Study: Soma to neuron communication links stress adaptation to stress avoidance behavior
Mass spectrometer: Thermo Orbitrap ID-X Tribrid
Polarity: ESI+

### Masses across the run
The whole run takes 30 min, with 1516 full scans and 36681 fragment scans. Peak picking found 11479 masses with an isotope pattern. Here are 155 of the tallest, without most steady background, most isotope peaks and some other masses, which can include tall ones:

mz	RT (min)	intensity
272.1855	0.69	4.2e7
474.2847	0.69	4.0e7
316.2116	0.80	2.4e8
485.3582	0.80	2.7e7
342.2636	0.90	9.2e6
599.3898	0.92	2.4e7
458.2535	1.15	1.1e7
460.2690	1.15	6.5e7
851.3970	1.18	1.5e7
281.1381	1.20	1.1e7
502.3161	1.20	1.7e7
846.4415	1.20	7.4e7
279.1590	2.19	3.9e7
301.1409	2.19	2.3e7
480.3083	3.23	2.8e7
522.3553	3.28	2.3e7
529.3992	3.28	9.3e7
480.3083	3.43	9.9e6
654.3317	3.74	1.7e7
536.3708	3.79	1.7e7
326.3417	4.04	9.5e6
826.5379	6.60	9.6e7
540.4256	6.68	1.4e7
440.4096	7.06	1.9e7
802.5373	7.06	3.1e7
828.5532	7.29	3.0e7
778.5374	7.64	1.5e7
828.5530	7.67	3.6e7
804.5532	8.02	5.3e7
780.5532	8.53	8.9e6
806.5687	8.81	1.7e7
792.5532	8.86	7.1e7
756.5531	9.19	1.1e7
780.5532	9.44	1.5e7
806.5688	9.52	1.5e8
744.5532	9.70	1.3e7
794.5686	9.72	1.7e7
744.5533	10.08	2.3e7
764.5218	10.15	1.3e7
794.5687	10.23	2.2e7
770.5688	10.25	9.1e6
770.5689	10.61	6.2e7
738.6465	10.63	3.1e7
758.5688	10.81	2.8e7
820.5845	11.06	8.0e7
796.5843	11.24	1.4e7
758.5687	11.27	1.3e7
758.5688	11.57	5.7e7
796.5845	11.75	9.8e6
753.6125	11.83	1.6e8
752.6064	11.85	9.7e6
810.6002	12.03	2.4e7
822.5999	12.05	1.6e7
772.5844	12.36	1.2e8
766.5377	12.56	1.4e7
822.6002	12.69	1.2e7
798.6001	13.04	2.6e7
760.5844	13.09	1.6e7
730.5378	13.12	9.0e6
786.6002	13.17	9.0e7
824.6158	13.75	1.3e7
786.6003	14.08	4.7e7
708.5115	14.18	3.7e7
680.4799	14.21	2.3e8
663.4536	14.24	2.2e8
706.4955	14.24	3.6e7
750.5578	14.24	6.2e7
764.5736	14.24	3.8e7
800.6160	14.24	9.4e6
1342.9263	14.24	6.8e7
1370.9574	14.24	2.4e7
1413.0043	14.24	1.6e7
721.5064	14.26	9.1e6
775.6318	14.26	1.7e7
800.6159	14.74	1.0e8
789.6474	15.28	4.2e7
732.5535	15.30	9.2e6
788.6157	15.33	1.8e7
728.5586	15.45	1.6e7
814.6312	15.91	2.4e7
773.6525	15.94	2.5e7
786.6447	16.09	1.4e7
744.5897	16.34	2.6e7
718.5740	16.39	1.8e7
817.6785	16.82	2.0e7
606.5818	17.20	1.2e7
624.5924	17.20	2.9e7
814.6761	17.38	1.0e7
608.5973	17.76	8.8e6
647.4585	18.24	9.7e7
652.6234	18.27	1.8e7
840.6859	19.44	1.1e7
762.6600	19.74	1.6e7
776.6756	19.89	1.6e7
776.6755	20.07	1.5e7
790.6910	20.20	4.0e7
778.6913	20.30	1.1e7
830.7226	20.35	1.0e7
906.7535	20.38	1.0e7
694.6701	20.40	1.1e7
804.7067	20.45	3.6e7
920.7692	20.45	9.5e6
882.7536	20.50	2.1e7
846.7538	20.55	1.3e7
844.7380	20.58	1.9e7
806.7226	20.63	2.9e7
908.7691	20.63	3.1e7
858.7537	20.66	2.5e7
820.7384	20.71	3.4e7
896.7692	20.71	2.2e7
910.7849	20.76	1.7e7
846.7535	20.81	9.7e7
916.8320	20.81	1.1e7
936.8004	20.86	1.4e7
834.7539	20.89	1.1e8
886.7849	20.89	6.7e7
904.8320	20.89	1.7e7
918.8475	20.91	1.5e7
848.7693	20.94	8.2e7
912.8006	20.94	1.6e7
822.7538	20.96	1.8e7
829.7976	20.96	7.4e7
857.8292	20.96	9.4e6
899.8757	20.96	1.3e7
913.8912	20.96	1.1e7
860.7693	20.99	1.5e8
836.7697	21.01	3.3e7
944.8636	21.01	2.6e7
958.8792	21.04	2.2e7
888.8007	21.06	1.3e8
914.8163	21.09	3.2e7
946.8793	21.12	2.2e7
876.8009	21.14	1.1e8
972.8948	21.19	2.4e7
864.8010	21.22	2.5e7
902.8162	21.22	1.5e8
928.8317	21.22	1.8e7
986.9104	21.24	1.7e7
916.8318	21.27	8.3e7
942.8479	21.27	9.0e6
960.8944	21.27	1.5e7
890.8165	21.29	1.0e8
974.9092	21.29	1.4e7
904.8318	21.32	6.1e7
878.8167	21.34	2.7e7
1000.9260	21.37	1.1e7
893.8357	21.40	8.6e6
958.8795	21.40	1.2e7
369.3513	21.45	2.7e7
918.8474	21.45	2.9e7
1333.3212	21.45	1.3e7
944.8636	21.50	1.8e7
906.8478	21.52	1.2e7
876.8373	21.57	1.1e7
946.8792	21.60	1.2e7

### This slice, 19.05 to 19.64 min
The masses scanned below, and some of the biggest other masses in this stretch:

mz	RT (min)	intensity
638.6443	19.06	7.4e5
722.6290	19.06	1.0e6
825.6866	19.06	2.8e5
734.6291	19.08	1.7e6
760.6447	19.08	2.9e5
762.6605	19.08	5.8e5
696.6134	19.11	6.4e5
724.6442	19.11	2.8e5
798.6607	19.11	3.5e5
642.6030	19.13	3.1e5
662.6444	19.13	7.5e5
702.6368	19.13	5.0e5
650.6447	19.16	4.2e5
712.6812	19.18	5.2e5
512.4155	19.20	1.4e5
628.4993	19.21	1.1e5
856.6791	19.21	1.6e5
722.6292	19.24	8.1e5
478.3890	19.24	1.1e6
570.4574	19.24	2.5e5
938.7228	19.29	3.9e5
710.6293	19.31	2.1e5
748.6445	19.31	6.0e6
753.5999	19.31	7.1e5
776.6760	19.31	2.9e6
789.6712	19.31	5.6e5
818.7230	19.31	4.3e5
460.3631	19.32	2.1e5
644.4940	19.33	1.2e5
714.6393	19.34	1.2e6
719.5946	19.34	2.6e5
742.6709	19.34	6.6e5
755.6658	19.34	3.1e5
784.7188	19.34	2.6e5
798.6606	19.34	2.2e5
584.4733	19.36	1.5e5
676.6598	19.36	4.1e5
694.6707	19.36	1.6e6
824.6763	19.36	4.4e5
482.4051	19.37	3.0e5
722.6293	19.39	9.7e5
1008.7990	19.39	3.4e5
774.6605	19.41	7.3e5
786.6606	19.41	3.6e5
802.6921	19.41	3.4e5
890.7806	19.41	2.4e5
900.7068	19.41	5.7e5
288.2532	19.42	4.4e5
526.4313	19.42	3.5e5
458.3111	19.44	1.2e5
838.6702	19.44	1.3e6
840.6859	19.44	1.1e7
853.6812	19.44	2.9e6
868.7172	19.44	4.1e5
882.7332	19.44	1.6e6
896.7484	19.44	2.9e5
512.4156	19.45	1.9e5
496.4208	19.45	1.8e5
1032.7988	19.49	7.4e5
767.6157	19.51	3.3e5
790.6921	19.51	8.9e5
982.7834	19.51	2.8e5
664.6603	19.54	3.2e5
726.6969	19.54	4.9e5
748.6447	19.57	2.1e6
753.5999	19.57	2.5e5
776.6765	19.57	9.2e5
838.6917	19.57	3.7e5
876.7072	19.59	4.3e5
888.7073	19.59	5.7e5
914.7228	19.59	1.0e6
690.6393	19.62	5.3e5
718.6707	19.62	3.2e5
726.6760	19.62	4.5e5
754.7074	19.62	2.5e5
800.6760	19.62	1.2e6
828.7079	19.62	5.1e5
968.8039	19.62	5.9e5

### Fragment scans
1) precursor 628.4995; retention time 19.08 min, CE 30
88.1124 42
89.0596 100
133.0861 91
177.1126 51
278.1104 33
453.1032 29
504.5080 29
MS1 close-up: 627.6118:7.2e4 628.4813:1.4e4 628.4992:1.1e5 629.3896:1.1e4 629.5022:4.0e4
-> Ion formula C32H70NO10+; adduct and structure open.

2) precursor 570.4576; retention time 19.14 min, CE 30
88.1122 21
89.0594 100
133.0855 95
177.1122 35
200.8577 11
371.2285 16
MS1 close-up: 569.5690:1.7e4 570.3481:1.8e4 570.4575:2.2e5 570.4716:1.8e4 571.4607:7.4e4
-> Ion formula C29H64NO9+; adduct and structure open.

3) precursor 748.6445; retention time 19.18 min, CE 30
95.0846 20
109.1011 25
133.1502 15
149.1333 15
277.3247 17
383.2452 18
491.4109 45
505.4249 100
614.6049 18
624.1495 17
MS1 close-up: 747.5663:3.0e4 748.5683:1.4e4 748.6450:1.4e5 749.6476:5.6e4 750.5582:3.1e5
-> Lipid: TG 43:3 (C46H82O6, [M+NH4]+). Only the total of carbons and double bonds is known.

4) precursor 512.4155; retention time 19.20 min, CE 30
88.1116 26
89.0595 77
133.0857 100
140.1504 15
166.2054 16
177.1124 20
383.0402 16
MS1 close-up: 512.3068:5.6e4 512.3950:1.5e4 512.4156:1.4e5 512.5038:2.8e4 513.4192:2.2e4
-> Ion formula C26H58NO8+; adduct and structure open.

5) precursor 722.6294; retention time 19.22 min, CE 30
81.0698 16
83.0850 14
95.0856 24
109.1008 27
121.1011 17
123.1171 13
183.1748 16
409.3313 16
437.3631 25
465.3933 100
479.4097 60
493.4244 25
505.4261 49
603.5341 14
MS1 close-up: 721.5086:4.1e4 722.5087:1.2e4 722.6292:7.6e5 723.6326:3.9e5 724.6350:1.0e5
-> Level 3: TG 41:2 | C44H80O6 | [M+NH4]+.

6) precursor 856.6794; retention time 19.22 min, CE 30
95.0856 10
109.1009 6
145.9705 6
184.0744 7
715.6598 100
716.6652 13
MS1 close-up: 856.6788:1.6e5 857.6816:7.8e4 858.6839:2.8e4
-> Ion formula C49H95NO8P+; adduct and structure open.

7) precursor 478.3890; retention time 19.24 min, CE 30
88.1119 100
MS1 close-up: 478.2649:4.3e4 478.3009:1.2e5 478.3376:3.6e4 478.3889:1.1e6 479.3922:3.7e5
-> Ion formula C29H52NO4+; adduct and structure open. Likely class: Steroids and steroid derivatives.

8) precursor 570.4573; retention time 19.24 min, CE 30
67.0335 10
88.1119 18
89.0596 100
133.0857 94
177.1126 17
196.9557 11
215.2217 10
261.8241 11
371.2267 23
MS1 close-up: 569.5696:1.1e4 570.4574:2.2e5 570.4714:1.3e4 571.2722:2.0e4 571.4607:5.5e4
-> Ion C29H64NO9+, likely [M+NH4]+ of C29H60O9; structure open.
Candidates for C29H60O9 [M+NH4]+, with the chance of each:
CCCCCCCCCCCC(C)OCCOCCOCCOCCOCCOCCOCCOCCO, p=0.26
CCCCCCCCCCCCCOCCOCCOCCOCCOCCOCCOCCOCCO, p=0.14
CCCCCCCCCCC(CC)OCCOCCOCCOCCOCCOCCOCCOCCO (in silico), p=0.04
CCCCCCC(CCCCCC)OCCOCCOCCOCCOCCOCCOCCOCCO (in silico), p=0.03
none of these, p=0.53

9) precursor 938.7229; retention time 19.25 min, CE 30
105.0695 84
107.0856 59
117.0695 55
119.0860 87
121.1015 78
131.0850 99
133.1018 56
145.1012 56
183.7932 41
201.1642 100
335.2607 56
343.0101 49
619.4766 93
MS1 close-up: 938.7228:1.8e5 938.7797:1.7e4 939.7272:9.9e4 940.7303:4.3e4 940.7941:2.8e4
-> Ion formula C61H96NO6+; adduct and structure open.

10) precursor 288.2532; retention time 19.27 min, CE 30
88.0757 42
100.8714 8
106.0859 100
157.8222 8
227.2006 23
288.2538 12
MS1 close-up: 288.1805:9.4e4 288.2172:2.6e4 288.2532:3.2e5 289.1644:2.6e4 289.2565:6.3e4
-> [M+H]+ of C16H33NO3: Lauryl diethanolamide, CCCCCCCCCCCC(=O)N(CCO)CCO, or an isomer much like it. Likely class: Fatty Acyls.
Candidates for C16H33NO3 [M+H]+, with the chance of each:
Lauryl diethanolamide, CCCCCCCCCCCC(=O)N(CCO)CCO, p=0.16
none of these, p=0.84

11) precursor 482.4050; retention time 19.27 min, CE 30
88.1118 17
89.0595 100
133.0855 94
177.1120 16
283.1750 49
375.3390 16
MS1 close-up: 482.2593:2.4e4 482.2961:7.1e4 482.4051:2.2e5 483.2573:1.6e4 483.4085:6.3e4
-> Ion C25H56NO7+, likely [M+NH4]+ of C25H52O7; structure open. Likely class: Organooxygen compounds.
Candidates for C25H52O7 [M+NH4]+, with the chance of each:
CCCCCCCCCCCCCOCCOCCOCCOCCOCCOCCO, p=0.28
CCCCCCCCCCCC(C)OCCOCCOCCOCCOCCOCCO (in silico), p=0.06
none of these, p=0.66

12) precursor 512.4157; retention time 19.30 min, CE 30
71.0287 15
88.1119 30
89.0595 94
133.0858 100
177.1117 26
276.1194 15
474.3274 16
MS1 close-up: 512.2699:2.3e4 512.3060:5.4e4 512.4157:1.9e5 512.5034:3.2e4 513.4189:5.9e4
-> Ion formula C26H58NO8+; adduct and structure open. Likely class: Organooxygen compounds.

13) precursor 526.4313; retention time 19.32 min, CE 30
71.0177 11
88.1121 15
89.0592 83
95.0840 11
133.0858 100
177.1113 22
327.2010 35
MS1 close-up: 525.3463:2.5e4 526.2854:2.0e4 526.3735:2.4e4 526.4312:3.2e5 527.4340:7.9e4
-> Ion C27H60NO8+, likely [M+NH4]+ of C27H56O8; structure open.
Candidates for C27H56O8 [M+NH4]+, with the chance of each:
CCCCCCCCCCCCCOCCOCCOCCOCCOCCOCCOCCO, p=0.19
CCCCCCCCCCCC(C)OCCOCCOCCOCCOCCOCCOCCO (in silico), p=0.10
none of these, p=0.71

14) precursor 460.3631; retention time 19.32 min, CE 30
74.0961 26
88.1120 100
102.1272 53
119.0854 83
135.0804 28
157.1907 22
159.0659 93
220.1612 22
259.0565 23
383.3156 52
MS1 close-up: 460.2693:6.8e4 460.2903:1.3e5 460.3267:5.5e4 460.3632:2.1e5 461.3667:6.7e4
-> Ion formula C25H50NO6+; adduct and structure open.

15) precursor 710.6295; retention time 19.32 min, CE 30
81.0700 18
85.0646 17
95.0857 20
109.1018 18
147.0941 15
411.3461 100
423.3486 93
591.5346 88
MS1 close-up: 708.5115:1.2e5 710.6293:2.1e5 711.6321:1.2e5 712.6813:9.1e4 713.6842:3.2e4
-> Ion C43H84NO6+, likely [M+NH4]+ of C43H80O6; structure open. Likely class: Glycerolipids.

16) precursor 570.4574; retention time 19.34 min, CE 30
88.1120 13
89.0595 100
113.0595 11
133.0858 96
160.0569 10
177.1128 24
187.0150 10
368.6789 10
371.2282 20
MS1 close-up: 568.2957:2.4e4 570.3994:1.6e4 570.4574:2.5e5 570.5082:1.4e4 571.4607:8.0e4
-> Ion C29H64NO9+, likely [M+NH4]+ of C29H60O9; structure open.
Candidates for C29H60O9 [M+NH4]+, with the chance of each:
CCCCCCCCCCCC(C)OCCOCCOCCOCCOCCOCCOCCOCCO, p=0.26
CCCCCCCCCCCCCOCCOCCOCCOCCOCCOCCOCCOCCO, p=0.14
CCCCCCCCCCC(CC)OCCOCCOCCOCCOCCOCCOCCOCCO (in silico), p=0.04
CCCCCCC(CCCCCC)OCCOCCOCCOCCOCCOCCOCCOCCO (in silico), p=0.03
none of these, p=0.53

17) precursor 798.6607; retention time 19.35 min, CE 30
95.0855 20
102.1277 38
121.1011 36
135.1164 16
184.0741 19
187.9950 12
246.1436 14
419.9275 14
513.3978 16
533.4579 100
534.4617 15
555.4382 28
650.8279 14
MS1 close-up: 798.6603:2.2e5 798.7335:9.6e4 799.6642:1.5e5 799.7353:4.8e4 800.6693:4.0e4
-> Ion formula C50H88NO6+; adduct and structure open.

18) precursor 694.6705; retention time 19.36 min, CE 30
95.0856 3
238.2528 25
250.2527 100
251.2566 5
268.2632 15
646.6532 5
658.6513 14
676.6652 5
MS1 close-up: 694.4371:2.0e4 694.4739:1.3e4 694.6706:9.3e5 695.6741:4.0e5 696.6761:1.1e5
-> Ion C44H88NO4+, likely [M+H]+ of C44H87NO4; structure open.

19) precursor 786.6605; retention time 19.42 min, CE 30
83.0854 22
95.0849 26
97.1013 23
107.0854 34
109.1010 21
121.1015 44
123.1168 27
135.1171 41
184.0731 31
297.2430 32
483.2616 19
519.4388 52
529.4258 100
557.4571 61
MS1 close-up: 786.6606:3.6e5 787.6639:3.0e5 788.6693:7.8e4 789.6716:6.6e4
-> triacylglycerol; TG 46:5; C49H84O6; [M+NH4]+.

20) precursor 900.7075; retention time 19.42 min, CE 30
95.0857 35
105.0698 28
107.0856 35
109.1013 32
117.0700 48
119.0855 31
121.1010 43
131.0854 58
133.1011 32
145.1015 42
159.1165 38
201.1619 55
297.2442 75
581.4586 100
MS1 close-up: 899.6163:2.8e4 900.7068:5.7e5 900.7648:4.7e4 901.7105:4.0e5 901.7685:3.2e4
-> Ion formula C58H94NO6+; adduct and structure open.

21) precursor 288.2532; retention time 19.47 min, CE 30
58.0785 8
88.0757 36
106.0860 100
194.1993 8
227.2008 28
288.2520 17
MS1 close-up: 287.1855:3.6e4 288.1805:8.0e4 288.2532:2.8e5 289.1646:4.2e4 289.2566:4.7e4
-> [M+H]+ of C16H33NO3: Lauryl diethanolamide, CCCCCCCCCCCC(=O)N(CCO)CCO, or an isomer much like it.
Candidates for C16H33NO3 [M+H]+, with the chance of each:
Lauryl diethanolamide, CCCCCCCCCCCC(=O)N(CCO)CCO, p=0.16
none of these, p=0.84

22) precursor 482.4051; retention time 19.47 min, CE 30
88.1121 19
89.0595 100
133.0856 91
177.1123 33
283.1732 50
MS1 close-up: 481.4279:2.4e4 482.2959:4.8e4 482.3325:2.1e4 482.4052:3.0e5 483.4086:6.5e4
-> Ion C25H56NO7+, likely [M+NH4]+ of C25H52O7; structure open.
Candidates for C25H52O7 [M+NH4]+, with the chance of each:
CCCCCCCCCCCCCOCCOCCOCCOCCOCCOCCO, p=0.28
CCCCCCCCCCCC(C)OCCOCCOCCOCCOCCOCCO (in silico), p=0.06
none of these, p=0.66

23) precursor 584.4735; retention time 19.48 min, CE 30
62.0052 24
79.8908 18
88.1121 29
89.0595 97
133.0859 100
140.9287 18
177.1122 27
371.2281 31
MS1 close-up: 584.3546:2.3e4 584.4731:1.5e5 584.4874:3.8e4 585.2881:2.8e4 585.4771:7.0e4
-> Ion formula C30H66NO9+; adduct and structure open. Likely class: Organooxygen compounds.

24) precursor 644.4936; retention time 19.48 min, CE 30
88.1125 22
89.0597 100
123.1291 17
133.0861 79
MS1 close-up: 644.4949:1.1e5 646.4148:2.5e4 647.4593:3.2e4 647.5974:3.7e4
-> Ion formula C32H70NO11+; adduct and structure open.

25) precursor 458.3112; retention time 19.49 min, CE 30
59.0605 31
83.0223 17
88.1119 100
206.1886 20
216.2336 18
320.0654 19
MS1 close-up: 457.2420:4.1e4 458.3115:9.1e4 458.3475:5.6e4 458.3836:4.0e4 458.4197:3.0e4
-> Small ions: 88.1119 C5H14N+, 59.0605 C2H7N2+. The spectrum may be mixed.

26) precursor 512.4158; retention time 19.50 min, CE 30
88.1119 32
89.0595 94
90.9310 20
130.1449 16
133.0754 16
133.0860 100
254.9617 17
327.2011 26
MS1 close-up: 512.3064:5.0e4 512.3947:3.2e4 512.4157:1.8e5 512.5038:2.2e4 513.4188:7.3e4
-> Ion formula C26H58NO8+; adduct and structure open. Likely class: Organooxygen compounds.

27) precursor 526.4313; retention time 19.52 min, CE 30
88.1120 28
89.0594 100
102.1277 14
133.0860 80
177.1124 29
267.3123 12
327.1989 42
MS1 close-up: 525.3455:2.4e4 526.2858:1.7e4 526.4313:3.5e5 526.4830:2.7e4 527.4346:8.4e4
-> Ion formula C27H60NO8+; adduct and structure open.

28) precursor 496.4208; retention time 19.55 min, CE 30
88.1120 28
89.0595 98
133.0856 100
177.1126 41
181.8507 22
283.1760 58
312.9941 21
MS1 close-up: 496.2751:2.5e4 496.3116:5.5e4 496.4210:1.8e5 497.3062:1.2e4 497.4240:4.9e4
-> Ion formula C26H58NO7+; adduct and structure open.

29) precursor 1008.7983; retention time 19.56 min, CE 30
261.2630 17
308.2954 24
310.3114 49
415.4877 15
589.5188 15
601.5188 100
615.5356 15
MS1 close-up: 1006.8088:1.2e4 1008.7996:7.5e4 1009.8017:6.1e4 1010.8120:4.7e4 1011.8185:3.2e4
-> Tentatively CCC=CCC=CCC=CCCCCCCCC(=O)OCC(COP(=O)(O)OCCNC(=O)CCCCCCCCCCCCCCCCC)OC(=O)CCCCCCCCCCCCCCCCC or a related isomer (C59H110NO9P, [M+H]+).

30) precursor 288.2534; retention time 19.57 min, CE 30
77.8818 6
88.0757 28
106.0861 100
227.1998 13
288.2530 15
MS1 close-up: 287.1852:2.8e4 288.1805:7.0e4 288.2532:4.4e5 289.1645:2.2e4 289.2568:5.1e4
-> [M+H]+ of C16H33NO3: Lauryl diethanolamide, CCCCCCCCCCCC(=O)N(CCO)CCO, or an isomer much like it.
Candidates for C16H33NO3 [M+H]+, with the chance of each:
Lauryl diethanolamide, CCCCCCCCCCCC(=O)N(CCO)CCO, p=0.16
none of these, p=0.84

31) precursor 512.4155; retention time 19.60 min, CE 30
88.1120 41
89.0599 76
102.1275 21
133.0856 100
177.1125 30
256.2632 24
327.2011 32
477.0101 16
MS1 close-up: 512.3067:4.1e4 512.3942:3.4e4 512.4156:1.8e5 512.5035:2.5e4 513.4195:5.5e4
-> Ion formula C26H58NO8+; adduct and structure open.

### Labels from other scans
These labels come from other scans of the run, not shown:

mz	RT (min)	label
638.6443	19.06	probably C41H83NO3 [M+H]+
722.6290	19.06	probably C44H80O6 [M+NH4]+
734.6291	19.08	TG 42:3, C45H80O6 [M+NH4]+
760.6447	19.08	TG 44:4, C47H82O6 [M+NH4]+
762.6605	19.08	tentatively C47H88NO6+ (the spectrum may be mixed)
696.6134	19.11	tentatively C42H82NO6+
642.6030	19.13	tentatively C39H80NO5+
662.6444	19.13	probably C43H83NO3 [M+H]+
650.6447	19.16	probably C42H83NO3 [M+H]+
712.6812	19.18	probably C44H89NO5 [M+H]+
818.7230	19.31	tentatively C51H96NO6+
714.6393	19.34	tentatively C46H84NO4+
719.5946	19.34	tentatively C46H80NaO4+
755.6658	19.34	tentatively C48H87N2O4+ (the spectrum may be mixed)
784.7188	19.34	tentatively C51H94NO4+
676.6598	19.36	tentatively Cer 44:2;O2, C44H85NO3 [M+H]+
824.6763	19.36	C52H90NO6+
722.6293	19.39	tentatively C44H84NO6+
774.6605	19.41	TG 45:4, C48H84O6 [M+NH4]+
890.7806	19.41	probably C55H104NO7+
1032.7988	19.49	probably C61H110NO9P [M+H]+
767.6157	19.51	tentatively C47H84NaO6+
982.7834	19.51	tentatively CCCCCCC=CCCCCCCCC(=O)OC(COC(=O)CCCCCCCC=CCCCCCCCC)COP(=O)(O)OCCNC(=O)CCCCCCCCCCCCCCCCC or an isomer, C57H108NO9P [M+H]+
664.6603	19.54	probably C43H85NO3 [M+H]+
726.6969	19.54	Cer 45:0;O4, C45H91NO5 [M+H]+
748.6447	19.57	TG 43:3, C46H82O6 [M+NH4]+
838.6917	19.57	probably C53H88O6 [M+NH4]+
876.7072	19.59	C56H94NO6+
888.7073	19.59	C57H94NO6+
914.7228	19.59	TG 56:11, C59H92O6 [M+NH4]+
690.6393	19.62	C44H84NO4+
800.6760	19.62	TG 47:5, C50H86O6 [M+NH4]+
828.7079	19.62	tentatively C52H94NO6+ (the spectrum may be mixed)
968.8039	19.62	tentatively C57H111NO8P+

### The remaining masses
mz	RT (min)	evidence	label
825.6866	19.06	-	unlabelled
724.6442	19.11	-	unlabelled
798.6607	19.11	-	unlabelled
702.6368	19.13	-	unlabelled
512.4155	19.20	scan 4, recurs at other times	C26H58NO8+ (perhaps background, or a peak's tail)
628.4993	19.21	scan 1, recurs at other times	C32H70NO10+ (perhaps background, or a peak's tail)
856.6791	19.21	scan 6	C49H95NO8P+
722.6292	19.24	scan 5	TG 41:2, C44H80O6 [M+NH4]+
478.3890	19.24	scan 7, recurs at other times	C29H52NO4+ (perhaps background, or a peak's tail)
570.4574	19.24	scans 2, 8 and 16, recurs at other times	probably C29H60O9 [M+NH4]+ (perhaps background, or a peak's tail)
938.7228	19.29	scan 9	C61H96NO6+
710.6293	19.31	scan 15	probably C43H80O6 [M+NH4]+
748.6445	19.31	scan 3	TG 43:3, C46H82O6 [M+NH4]+
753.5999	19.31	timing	probably [M+Na]+ of the molecule that gives 748.6445 (TG 43:3)
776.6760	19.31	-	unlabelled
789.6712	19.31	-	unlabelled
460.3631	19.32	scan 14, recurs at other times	C25H50NO6+ (perhaps background, or a peak's tail)
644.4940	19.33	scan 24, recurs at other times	C32H70NO11+ (perhaps background, or a peak's tail)
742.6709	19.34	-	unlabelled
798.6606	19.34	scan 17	C50H88NO6+
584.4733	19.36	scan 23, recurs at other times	C30H66NO9+ (perhaps background, or a peak's tail)
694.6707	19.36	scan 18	probably C44H87NO4 [M+H]+
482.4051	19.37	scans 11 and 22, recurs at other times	probably C25H52O7 [M+NH4]+ (perhaps background, or a peak's tail)
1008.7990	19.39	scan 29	tentatively CCC=CCC=CCC=CCCCCCCCC(=O)OCC(COP(=O)(O)OCCNC(=O)CCCCCCCCCCCCCCCCC)OC(=O)CCCCCCCCCCCCCCCCC or an isomer, C59H110NO9P [M+H]+
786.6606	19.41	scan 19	TG 46:5, C49H84O6 [M+NH4]+
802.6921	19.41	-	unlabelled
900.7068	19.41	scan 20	C58H94NO6+
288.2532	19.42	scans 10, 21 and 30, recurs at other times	Lauryl diethanolamide or an isomer, C16H33NO3 [M+H]+, usually a lab contaminant (perhaps background, or a peak's tail)
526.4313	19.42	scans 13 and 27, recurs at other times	probably C27H56O8 [M+NH4]+ (perhaps background, or a peak's tail)
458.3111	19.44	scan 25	unlabelled
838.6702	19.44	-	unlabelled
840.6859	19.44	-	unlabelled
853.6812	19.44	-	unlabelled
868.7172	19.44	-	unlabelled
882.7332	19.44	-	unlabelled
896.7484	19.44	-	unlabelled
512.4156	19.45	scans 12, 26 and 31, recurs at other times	C26H58NO8+ (perhaps background, or a peak's tail)
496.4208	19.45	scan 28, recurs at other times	C26H58NO7+ (perhaps background, or a peak's tail)
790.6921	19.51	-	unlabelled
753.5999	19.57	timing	probably [M+Na]+ of the molecule that gives 748.6447 (TG 43:3)
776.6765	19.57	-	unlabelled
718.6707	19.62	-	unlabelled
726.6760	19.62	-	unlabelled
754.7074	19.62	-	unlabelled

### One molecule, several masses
- At 19.31 min, 2 masses probably come from one molecule, TG 43:3 (C46H82O6): 748.6445 [M+NH4]+ and 753.5999 [M+Na]+.
- At 19.57 min, 2 masses probably come from one molecule, TG 43:3 (C46H82O6): 748.6447 [M+NH4]+ and 753.5999 [M+Na]+.